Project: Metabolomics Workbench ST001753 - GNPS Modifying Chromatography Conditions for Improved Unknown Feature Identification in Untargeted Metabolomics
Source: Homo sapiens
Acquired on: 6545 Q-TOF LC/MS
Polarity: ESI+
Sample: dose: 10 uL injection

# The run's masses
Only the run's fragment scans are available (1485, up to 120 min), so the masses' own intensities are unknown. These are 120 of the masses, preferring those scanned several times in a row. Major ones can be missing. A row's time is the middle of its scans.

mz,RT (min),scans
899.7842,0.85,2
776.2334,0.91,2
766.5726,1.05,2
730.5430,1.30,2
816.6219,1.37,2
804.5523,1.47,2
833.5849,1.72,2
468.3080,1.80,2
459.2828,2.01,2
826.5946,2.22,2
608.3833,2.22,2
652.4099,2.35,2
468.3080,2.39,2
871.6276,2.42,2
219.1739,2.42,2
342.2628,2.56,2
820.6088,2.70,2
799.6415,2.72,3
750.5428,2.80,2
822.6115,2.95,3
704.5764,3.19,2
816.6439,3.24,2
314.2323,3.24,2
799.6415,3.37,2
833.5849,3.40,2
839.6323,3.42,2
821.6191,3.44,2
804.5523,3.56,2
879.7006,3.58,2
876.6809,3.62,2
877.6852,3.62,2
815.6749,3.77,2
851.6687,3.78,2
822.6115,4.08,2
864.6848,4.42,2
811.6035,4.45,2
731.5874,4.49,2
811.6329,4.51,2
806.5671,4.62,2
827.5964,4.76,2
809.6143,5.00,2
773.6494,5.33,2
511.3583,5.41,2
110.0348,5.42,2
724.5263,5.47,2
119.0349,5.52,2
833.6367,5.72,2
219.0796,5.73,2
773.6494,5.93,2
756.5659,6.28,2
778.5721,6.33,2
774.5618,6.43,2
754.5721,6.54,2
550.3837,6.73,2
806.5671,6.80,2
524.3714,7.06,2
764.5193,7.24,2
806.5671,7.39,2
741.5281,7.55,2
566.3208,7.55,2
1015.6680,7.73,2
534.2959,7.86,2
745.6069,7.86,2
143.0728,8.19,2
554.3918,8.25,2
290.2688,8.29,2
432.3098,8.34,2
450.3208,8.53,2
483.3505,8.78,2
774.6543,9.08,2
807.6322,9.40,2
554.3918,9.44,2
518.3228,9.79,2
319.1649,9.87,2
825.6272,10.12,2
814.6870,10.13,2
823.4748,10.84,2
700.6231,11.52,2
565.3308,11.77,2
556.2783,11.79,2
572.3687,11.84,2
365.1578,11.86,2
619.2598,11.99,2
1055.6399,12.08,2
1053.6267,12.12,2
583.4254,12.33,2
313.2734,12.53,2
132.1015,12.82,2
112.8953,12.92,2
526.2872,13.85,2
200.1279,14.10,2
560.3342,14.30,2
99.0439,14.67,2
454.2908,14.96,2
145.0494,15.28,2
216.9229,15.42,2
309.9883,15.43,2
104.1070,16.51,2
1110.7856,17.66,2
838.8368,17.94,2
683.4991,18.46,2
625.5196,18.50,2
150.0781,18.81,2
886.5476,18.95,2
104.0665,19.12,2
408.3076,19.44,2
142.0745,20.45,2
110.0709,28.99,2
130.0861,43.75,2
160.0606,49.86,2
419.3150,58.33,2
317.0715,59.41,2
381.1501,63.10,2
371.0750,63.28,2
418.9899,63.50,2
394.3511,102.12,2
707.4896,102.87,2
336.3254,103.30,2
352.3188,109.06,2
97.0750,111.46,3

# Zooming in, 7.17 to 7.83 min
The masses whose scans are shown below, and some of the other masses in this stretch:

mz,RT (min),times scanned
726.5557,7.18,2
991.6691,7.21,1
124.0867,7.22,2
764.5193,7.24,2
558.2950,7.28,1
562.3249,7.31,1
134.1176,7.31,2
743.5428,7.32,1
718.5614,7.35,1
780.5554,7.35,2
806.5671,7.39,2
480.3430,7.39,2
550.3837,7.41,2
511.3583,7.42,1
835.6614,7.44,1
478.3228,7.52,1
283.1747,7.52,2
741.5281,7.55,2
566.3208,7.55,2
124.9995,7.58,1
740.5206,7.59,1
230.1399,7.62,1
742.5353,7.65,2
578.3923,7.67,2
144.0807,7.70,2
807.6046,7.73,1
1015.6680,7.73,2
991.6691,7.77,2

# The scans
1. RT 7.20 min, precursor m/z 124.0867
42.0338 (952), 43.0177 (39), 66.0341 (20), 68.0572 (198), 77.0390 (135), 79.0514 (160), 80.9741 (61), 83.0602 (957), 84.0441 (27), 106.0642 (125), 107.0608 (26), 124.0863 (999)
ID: The ion is C6H10N3+. Estimated probability 0.98.
Assigned peaks: 42.0338 = C2H4N+ (C4H6N2 lost) | 83.0602 = C4H7N2+ (C2H3N lost) | 124.0863 = precursor

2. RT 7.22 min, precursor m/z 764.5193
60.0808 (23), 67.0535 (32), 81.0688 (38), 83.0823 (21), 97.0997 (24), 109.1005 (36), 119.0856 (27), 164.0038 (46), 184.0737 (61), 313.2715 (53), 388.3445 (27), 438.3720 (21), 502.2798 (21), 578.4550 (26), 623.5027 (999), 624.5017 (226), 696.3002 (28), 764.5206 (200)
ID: Precursor ion composition C43H75NO8P+; no structure assigned.
Assigned peaks: 184.0737 = C5H15NO4P+ | 623.5027 = C41H67O4+ | 764.5206 = precursor

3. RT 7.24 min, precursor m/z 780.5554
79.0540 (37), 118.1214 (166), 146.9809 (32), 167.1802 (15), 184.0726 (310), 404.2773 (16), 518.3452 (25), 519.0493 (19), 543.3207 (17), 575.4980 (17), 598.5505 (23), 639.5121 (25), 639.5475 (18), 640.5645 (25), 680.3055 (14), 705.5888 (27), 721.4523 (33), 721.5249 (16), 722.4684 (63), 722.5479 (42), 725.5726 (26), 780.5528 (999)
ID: Best ion formula, uncertain: C44H79NO8P+. Estimated probability 0.59.
Assigned peaks: 79.0540 = C6H7+ | 167.1802 = C12H23+ | 184.0726 = C5H15NO4P+ | 404.2773 = C24H38NO4+ | 639.5121 = C38H72O5P+ | 639.5475 = C39H76O4P+ | 640.5645 = C42H74NO3+ | 722.5479 = C42H77NO6P+ (C2H2O2 lost) | 780.5528 = precursor

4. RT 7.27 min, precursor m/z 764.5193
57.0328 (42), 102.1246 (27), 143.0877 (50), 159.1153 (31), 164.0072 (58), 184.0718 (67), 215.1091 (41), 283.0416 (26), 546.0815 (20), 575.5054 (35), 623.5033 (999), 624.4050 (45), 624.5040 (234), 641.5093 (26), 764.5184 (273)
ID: Precursor ion composition C43H75NO8P+; no structure assigned.
Assigned peaks: 57.0328 = C3H5O+ | 623.5033 = C41H67O4+ | 624.4050 = C34H59NO7P+ | 764.5184 = precursor

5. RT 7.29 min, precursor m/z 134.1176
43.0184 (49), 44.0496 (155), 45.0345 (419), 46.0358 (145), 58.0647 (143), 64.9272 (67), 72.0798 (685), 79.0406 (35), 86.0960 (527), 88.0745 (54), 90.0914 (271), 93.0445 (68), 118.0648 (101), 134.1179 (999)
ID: The ion is C6H16NO2+. Estimated probability 1.00. Class: Organonitrogen compounds.
Assigned peaks: 43.0184 = C2H3O+ | 44.0496 = C2H6N+ (C4H10O2 lost) | 58.0647 = C3H8N+ (C3H8O2 lost) | 72.0798 = C4H10N+ (C2H6O2 lost) | 86.0960 = C5H12N+ (CH4O2 lost) | 90.0914 = C4H12NO+ (C2H4O lost) | 134.1179 = precursor
Ranked candidates: bis(2-hydroxyethyl)-dimethylazanium, C[N+](C)(CCO)CCO as [M]+: 25% | diethyl-hydroxy-(2-hydroxyethyl)azanium, CC[N+](O)(CC)CCO as [M]+: 11% | Ethyl diethanolamine, CCN(CCO)CCO as [M]+: 4% | other: 60%

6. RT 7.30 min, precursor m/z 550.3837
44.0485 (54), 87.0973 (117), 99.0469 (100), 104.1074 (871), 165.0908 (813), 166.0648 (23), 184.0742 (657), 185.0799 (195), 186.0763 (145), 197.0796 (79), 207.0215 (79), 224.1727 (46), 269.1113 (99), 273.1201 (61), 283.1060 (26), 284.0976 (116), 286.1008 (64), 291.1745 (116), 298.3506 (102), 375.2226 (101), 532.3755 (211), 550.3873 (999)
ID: LPC 20:1, C28H56NO7P, [M+H]+; lysophosphatidylcholine by its class-specific fragments.
Assigned peaks: 44.0485 = C2H6N+ | 104.1074 = C5H14NO+ | 165.0908 = C10H13O2+ | 186.0763 = C8H12NO4+ | 197.0796 = C10H13O4+ | 207.0215 = C10H8O3P+ | 291.1745 = C21H23O+ | 532.3755 = C28H55NO6P+ (H2O lost) | 550.3873 = precursor

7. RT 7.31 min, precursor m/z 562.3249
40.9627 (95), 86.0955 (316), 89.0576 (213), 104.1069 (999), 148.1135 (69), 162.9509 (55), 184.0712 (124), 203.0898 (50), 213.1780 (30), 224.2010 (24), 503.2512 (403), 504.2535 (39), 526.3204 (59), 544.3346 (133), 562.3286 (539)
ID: Best ion formula, uncertain: C26H54KNO7P+. This ion alone may not settle the call. Estimated probability 0.53.
Assigned peaks: 86.0955 = C5H12N+ | 104.1069 = C5H14NO+ | 503.2512 = C23H45KO7P+ (C3H9N lost) | 562.3286 = precursor

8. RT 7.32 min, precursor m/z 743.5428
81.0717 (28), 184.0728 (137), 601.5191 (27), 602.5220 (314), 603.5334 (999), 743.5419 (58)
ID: Best ion formula, uncertain: C43H76NaO8+. Estimated probability 0.72.

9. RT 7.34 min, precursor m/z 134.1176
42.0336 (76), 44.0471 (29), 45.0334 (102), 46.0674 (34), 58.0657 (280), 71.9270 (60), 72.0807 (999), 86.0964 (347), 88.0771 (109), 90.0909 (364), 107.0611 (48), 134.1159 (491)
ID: The ion is C6H16NO2+. Estimated probability 1.00. Class: Organonitrogen compounds.
Assigned peaks: 42.0336 = C2H4N+ | 45.0334 = C2H5O+ (C4H11NO lost) | 58.0657 = C3H8N+ (C3H8O2 lost) | 72.0807 = C4H10N+ (C2H6O2 lost) | 86.0964 = C5H12N+ (CH4O2 lost) | 90.0909 = C4H12NO+ (C2H4O lost) | 134.1159 = precursor
Ranked candidates: bis(2-hydroxyethyl)-dimethylazanium, C[N+](C)(CCO)CCO as [M]+: 25% | diethyl-hydroxy-(2-hydroxyethyl)azanium, CC[N+](O)(CC)CCO as [M]+: 11% | Ethyl diethanolamine, CCN(CCO)CCO as [M]+: 4% | other: 60%

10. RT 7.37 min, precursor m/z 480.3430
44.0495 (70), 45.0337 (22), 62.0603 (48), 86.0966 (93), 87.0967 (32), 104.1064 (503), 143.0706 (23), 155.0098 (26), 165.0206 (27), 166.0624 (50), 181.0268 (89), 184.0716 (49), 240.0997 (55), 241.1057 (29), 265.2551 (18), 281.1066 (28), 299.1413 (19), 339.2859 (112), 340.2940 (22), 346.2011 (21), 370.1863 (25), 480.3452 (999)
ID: Probably LPC O-16:1, C24H50NO6P, as [M+H]+. Estimated probability 0.75.
Assigned peaks: 44.0495 = C2H6N+ | 45.0337 = C2H5O+ | 62.0603 = C2H8NO+ | 86.0966 = C5H12N+ | 104.1064 = C5H14NO+ | 143.0706 = C7H11O3+ | 155.0098 = C3H8O5P+ | 166.0624 = C5H13NO3P+ | 181.0268 = C5H10O5P+ | 240.0997 = C8H19NO5P+ | 480.3452 = precursor

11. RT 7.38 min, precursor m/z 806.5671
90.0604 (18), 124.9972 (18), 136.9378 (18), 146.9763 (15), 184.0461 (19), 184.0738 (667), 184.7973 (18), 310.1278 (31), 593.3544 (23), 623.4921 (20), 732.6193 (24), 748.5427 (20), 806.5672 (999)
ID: Ion C46H81NO8P+, likely [M+H]+ of C46H80NO8P; structure open. Estimated probability 1.00. Class: Glycerophospholipids.
Assigned peaks: 184.0738 = C5H15NO4P+ | 806.5672 = precursor

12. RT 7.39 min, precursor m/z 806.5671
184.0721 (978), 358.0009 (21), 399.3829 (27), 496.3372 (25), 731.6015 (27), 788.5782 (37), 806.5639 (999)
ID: PC 38:6, C46H80NO8P, [M+H]+; phosphatidylcholine by its class-specific fragments.
Assigned peaks: 184.0721 = C5H15NO4P+ | 806.5639 = precursor

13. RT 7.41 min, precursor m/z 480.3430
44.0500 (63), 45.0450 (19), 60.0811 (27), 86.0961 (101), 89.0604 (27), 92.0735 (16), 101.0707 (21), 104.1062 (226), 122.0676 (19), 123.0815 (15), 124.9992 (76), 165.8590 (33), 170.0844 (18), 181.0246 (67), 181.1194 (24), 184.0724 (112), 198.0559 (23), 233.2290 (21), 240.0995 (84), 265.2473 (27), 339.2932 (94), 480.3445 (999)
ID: Ion C24H51NO6P+, likely [M+H]+ of C24H50NO6P; structure open. Estimated probability 0.94. Class: Glycerophospholipids.
Assigned peaks: 44.0500 = C2H6N+ | 60.0811 = C3H10N+ | 86.0961 = C5H12N+ | 104.1062 = C5H14NO+ | 124.9992 = C2H6O4P+ | 184.0724 = C5H15NO4P+ | 240.0995 = C8H19NO5P+ | 480.3445 = precursor

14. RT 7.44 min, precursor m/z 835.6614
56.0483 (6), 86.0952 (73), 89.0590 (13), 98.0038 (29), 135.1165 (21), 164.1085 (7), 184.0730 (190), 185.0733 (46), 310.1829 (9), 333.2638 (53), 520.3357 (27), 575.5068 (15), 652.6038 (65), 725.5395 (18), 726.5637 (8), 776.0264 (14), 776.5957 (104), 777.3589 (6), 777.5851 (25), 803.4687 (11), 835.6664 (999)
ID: Best ion formula, uncertain: C47H93N2NaO6P+. Estimated probability 0.51.
Assigned peaks: 135.1165 = C10H15+ | 652.6038 = C44H78NO2+ | 776.5957 = C44H84NNaO6P+ (C3H9N lost) | 777.5851 = C43H83N2NaO6P+ (C4H10 lost) | 835.6664 = precursor

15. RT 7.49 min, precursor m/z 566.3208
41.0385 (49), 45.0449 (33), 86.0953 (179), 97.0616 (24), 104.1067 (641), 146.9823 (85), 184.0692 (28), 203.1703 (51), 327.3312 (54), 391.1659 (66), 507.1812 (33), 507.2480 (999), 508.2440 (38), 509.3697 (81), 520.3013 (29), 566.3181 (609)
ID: Probably LPC 20:4, C28H50NO7P, as [M+Na]+. Estimated probability 0.86.
Assigned peaks: 41.0385 = C3H5+ | 104.1067 = C5H14NO+ | 146.9823 = C2H5NaO4P+ | 391.1659 = C19H29NaO5P+ | 507.2480 = C25H41NaO7P+ (C3H9N lost) | 566.3181 = precursor

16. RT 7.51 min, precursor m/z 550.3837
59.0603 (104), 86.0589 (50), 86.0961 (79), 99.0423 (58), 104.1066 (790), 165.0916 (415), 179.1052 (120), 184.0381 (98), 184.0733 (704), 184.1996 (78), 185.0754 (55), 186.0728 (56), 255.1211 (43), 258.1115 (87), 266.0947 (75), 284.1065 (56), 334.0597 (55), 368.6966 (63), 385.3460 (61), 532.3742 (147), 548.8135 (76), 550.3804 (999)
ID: Lipid: LPC 20:1 (C28H56NO7P, [M+H]+).
Assigned peaks: 86.0961 = C5H12N+ | 104.1066 = C5H14NO+ | 165.0916 = C10H13O2+ | 184.0733 = C5H15NO4P+ | 385.3460 = C27H45O+ | 532.3742 = C28H55NO6P+ (H2O lost) | 550.3804 = precursor

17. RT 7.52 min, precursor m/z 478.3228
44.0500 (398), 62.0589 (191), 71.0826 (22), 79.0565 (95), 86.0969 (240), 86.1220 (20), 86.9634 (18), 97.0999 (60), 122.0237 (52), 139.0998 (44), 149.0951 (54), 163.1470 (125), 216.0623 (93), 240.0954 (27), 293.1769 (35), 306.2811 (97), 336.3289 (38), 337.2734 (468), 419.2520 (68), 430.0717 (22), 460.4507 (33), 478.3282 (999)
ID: Fragments with one fitting formula: 163.1470 C12H19+, 86.0969 C5H12N+, 44.0500 C2H6N+. Possible markers: 86.0969 (leucine or isoleucine immonium).

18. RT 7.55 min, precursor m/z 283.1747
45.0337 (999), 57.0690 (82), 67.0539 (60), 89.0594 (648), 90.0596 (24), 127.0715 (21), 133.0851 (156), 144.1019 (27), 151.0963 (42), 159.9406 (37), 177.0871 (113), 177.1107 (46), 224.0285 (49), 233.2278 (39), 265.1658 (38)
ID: [M+H]+ of C12H26O7: Hexaethylene glycol, OCCOCCOCCOCCOCCOCCO, or an isomer much like it. Estimated probability 0.94. Class: Organooxygen compounds.
Assigned peaks: 45.0337 = C2H5O+ | 57.0690 = C4H9+ | 67.0539 = C5H7+ | 89.0594 = C4H9O2+ | 133.0851 = C6H13O3+ | 151.0963 = C6H15O4+
Ranked candidates for C12H26O7 [M+H]+: Hexaethylene glycol, OCCOCCOCCOCCOCCOCCO: 47% | other: 53%

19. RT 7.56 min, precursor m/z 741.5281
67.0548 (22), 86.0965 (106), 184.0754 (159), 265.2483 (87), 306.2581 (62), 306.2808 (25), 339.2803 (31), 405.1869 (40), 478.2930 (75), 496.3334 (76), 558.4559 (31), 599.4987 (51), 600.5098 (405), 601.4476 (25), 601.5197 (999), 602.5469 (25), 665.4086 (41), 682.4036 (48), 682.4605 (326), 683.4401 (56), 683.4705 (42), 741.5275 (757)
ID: Best ion formula, uncertain: C41H75NO8P+. The selected precursor is its M+1 isotope peak. Estimated probability 0.74.

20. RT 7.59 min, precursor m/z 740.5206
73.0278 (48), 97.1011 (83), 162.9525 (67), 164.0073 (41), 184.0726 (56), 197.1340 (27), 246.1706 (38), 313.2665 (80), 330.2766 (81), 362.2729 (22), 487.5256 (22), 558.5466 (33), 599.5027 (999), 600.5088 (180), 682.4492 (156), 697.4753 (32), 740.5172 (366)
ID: The ion is C41H75NO8P+. Estimated probability 1.00. Class: Glycerophospholipids.
Assigned peaks: 73.0278 = C3H5O2+ | 97.1011 = C7H13+ | 184.0726 = C5H15NO4P+ | 599.5027 = C39H67O4+ | 740.5172 = precursor

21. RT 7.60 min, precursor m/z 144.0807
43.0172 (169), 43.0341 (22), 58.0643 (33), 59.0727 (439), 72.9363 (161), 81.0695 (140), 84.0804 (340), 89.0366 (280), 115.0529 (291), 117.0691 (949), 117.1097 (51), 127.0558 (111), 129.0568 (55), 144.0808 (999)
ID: The ion is C10H10N+.

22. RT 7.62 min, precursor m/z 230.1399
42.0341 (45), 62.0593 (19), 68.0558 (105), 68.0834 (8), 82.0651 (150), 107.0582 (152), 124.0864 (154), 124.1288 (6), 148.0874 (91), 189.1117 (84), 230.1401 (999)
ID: The ion is C12H16N5+. Estimated probability 0.94. Class: Diazines.
Assigned peaks: 42.0341 = C2H4N+ | 82.0651 = C5H8N+ | 124.0864 = C6H10N3+ | 148.0874 = C8H10N3+ (C4H6N2 lost) | 230.1401 = precursor

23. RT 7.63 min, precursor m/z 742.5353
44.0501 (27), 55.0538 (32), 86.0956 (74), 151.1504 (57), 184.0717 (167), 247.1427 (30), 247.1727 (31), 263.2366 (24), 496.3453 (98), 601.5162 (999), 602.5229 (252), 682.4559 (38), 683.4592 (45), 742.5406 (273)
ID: The ion is C41H77NO8P+. Estimated probability 0.99. Class: Glycerophospholipids.
Assigned peaks: 86.0956 = C5H12N+ | 601.5162 = C39H69O4+ | 602.5229 = C35H73NO4P+ | 742.5406 = precursor

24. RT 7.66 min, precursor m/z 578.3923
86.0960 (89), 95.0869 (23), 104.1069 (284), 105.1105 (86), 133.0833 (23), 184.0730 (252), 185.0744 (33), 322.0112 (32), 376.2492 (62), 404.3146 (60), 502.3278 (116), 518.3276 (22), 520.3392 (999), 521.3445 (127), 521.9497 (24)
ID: Fragments with one fitting formula: 104.1069 C5H14NO+, 86.0960 C5H12N+. Possible markers: 104.1069 (choline).

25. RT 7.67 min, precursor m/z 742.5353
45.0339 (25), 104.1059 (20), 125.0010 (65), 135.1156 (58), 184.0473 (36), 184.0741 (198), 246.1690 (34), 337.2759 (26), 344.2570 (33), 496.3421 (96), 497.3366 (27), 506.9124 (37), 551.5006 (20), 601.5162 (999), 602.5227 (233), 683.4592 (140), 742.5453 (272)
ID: The ion is C41H77NO8P+. Estimated probability 0.99. Class: Glycerophospholipids.
Assigned peaks: 184.0741 = C5H15NO4P+ | 601.5162 = C39H69O4+ | 602.5227 = C39H70O4+• | 742.5453 = precursor

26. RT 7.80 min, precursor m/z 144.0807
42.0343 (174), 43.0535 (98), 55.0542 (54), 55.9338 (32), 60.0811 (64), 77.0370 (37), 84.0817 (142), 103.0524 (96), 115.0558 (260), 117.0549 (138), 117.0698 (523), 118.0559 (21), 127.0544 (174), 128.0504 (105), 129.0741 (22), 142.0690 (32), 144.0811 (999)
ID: The ion is C10H10N+. Estimated probability 0.99.
Assigned peaks: 42.0343 = C2H4N+ | 55.0542 = C4H7+ (C6H3N lost) | 117.0698 = C9H9+ (HCN lost) | 127.0544 = C10H7+ (NH3 lost) | 144.0811 = precursor

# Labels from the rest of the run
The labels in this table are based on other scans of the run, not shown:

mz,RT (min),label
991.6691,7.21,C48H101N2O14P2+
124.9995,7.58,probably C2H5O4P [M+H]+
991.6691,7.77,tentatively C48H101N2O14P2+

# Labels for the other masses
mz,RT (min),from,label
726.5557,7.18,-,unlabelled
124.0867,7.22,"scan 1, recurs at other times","C6H10N3+ (perhaps background, or a peak's tail)"
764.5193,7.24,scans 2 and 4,C43H75NO8P+
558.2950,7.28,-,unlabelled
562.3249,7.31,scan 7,tentatively C26H54KNO7P+
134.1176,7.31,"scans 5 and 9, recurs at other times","C6H16NO2+ (perhaps background, or a peak's tail)"
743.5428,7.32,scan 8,tentatively C43H76NaO8+
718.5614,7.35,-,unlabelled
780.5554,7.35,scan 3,tentatively C44H79NO8P+
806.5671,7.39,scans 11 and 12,"PC 38:6, C46H80NO8P [M+H]+"
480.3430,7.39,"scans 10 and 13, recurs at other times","likely LPC O-16:1, C24H50NO6P [M+H]+ (perhaps background, or a peak's tail)"
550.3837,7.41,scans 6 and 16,"LPC 20:1, C28H56NO7P [M+H]+"
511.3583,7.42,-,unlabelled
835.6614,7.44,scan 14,tentatively C47H93N2NaO6P+
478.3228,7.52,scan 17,unlabelled
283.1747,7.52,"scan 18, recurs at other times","Hexaethylene glycol or an isomer, C12H26O7 [M+H]+, usually a lab contaminant (perhaps background, or a peak's tail)"
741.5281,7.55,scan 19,perhaps an isotope peak of C41H75NO8P+
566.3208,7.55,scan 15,"likely LPC 20:4, C28H50NO7P [M+Na]+"
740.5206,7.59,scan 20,C41H75NO8P+
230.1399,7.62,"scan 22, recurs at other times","C12H16N5+ (perhaps background, or a peak's tail)"
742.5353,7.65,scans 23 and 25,C41H77NO8P+
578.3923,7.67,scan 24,unlabelled
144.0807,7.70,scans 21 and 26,probably C10H10N+
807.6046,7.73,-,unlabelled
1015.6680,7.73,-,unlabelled